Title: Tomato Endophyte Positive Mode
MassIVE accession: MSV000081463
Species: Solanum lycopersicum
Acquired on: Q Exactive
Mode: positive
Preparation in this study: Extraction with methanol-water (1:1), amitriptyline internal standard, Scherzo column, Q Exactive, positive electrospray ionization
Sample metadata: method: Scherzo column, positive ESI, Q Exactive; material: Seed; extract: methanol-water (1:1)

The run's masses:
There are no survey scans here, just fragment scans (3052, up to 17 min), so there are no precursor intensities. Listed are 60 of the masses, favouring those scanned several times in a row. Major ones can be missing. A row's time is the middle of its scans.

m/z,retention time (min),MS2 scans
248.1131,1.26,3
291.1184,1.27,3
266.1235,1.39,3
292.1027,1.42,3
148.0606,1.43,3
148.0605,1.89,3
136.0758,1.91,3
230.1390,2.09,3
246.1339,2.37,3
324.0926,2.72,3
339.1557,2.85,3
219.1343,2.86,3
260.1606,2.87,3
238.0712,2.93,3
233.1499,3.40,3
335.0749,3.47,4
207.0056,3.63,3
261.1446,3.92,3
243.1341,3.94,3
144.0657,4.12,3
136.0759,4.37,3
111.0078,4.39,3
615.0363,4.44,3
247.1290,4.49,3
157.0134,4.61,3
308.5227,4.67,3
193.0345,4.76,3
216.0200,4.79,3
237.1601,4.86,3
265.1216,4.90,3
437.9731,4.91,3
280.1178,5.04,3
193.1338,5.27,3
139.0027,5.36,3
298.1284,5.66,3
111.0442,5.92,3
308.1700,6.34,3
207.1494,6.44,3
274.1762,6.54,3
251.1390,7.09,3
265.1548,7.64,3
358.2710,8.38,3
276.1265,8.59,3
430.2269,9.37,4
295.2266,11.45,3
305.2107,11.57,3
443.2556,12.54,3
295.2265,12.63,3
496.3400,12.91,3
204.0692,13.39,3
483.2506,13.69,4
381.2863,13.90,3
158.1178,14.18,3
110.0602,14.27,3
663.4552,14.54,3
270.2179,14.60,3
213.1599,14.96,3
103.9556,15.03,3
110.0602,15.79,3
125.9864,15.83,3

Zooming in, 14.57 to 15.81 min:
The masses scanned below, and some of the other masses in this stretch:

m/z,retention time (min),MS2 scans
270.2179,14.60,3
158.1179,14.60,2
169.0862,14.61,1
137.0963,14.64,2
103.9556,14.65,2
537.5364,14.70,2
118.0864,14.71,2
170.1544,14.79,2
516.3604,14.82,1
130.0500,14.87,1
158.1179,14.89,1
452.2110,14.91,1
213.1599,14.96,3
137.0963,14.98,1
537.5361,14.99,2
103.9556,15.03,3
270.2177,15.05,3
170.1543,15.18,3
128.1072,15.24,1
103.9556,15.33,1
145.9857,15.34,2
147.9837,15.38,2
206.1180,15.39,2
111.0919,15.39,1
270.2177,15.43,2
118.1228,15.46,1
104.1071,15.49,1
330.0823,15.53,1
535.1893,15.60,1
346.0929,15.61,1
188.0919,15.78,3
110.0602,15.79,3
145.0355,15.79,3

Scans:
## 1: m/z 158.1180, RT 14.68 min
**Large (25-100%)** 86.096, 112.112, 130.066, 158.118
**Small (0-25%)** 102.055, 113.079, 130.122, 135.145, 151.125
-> Ion C8H16NO2+, likely [M+H]+ of C8H15NO2; structure open.
Peak assignments: 158.118 C8H16NO2+ precursor | 130.122 C7H16NO+ (CO lost) | 112.112 C7H14N+ (CH2O2 lost) | 102.055 C4H8NO2+ (C4H8 lost) | 86.096 C5H12N+ (C3H4O2 lost)

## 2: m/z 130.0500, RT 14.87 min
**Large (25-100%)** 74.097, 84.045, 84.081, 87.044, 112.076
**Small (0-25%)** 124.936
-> Ion C5H8NO3+, likely [M+H]+ of C5H7NO3; structure open.

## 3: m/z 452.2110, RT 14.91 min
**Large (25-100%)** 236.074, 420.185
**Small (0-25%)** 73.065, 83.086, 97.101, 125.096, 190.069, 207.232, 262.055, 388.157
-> Ranked ion formulas (unconfirmed): C23H34NO6S+, score 0.78. If C23H34NO6S+: fragments: 420.185 C22H30NO5S+, 388.157 C21H26NO4S+, 262.055 C13H12NO3S+, 236.074 C12H14NO2S+, 190.069 C11H12NS+, 125.096 C8H13O+, 97.101 C7H13+, 83.086 C6H11+, 73.065 C4H9O+. Mass differences fit CH4O to 420.185.

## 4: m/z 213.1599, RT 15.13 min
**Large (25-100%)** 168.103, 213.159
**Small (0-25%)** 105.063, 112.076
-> Ion C11H21N2O2+, likely [M+H]+ of C11H20N2O2; structure open.
Peak assignments: 213.159 C11H21N2O2+ precursor | 168.103 C9H14NO2+ (C2H7N lost) | 112.076 C6H10NO+

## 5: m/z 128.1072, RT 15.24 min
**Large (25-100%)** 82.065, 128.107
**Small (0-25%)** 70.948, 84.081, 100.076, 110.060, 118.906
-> Ion formula C7H14NO+; adduct and structure open.
Peak assignments: 128.107 C7H14NO+ precursor | 100.076 C5H10NO+ (C2H4 lost) | 84.081 C5H10N+ (C2H4O lost) | 82.065 C5H8N+ (C2H6O lost)

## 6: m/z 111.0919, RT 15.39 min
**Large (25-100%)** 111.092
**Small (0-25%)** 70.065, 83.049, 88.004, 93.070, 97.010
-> Ion formula C6H11N2+; adduct and structure open.
Peak assignments: 111.092 C6H11N2+ precursor | 70.065 C4H8N+ (C2H3N lost)

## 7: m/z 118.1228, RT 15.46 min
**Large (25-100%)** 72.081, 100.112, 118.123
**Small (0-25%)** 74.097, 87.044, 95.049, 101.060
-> Ion C6H16NO+, likely [M+H]+ of C6H15NO; structure open.
Peak assignments: 118.123 C6H16NO+ precursor | 100.112 C6H14N+ (H2O lost) | 74.097 C4H12N+ (C2H4O lost) | 72.081 C4H10N+ (C2H6O lost)
Candidates for C6H15NO [M+H]+, with the chance of each: N,N-Diethylethanolamine, CCN(CC)CCO: 36% | 3-(ethylamino)butan-2-ol, CCNC(C)C(C)O: 7% | none of these: 57%

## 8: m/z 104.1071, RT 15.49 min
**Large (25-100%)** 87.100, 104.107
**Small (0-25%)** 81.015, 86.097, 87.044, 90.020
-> Tentative composition C5H14NO+. This spectrum alone may not be enough to confirm it. Much of the strong signal is not assigned to this ion.

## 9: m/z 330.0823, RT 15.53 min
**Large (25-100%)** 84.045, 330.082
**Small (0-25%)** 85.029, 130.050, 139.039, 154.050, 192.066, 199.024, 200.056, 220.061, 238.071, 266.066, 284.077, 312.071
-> Ion formula C13H16NO9+; adduct and structure open.
Peak assignments: 330.082 C13H16NO9+ precursor | 312.071 C13H14NO8+ (H2O lost) | 284.077 C12H14NO7+ (CH2O2 lost) | 266.066 C12H12NO6+ (CH2O2 + H2O lost) | 238.071 C11H12NO5+ (C2H4O4 lost) | 220.061 C11H10NO4+ | 200.056 C8H10NO5+ | 199.024 C8H7O6+ | 192.066 C10H10NO3+ | 154.050 C7H8NO3+ | 139.039 C7H7O3+ | 130.050 C5H8NO3+ | 85.029 C4H5O2+ | 84.045 C4H6NO+

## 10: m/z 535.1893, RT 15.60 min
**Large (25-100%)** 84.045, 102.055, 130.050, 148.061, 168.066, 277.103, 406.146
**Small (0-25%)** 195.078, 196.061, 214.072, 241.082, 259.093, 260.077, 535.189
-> Ion C20H31N4O13+, likely [M+H]+ of C20H30N4O13; structure open.
Peak assignments: 535.189 C20H31N4O13+ precursor | 406.146 C15H24N3O10+ | 277.103 C10H17N2O7+ | 260.077 C10H14NO7+ | 259.093 C10H15N2O6+ | 241.082 C10H13N2O5+ | 214.072 C9H12NO5+ | 196.061 C9H10NO4+ | 195.078 C9H11N2O3+ | 168.066 C8H10NO3+ | 148.061 C5H10NO4+ | 130.050 C5H8NO3+ | 102.055 C4H8NO2+ | 84.045 C4H6NO+
Candidates for C20H30N4O13 [M+H]+, with the chance of each: NC(CCC(=O)NC(CCC(=O)NC(CCC(=O)NC(CCC(=O)O)C(=O)O)C(=O)O)C(=O)O)C(=O)O (in silico): 15% | NC(CCC(=O)NC(CCC(=O)NC(CCC(=O)O)C(=O)NC(CCC(=O)O)C(=O)O)C(=O)O)C(=O)O: 14% | NC(CCC(=O)NC(CCC(=O)O)C(=O)NC(CCC(=O)NC(CCC(=O)O)C(=O)O)C(=O)O)C(=O)O: 10% | none of these: 61%

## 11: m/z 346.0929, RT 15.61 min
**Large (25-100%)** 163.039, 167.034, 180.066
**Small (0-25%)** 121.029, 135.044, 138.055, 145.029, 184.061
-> Ion formula C17H16NO7+; adduct and structure open. Likely class: Carboxylic acids and derivatives.
Peak assignments: 184.061 C8H10NO4+ | 180.066 C9H10NO3+ | 167.034 C8H7O4+ | 163.039 C9H7O3+ | 145.029 C9H5O2+ | 138.055 C7H8NO2+ | 135.044 C8H7O2+ | 121.029 C7H5O2+

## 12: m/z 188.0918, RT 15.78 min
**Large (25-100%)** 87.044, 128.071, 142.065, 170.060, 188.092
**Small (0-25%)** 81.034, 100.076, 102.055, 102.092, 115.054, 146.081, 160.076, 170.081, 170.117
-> Tentative composition C8H14NO4+.

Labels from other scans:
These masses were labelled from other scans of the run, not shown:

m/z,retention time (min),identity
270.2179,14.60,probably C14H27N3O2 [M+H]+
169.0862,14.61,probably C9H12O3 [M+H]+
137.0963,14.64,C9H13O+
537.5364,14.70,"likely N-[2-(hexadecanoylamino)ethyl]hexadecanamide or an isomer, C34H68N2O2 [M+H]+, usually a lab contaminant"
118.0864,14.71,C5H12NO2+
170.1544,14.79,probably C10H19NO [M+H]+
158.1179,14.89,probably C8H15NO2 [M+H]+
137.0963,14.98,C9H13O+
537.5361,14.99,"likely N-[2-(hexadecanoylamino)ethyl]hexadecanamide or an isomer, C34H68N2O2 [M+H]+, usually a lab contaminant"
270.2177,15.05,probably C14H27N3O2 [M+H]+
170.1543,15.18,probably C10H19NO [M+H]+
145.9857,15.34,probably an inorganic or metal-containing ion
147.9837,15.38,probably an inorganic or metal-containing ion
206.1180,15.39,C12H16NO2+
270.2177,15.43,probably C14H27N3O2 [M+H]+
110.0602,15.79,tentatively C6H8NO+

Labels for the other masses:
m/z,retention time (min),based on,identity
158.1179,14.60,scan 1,probably C8H15NO2 [M+H]+
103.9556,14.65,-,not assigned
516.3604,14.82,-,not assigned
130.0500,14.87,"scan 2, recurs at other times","probably C5H7NO3 [M+H]+ (perhaps background, or a peak's tail)"
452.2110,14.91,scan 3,not assigned
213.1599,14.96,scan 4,probably C11H20N2O2 [M+H]+
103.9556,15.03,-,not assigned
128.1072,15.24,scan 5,C7H14NO+
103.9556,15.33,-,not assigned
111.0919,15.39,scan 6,C6H11N2+
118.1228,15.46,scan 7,probably C6H15NO [M+H]+
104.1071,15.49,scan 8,tentatively C5H14NO+ (the spectrum may be mixed)
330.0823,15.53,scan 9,C13H16NO9+
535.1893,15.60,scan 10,probably C20H30N4O13 [M+H]+
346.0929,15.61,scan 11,C17H16NO7+
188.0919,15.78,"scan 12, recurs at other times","tentatively C8H14NO4+ (perhaps background, or a peak's tail)"
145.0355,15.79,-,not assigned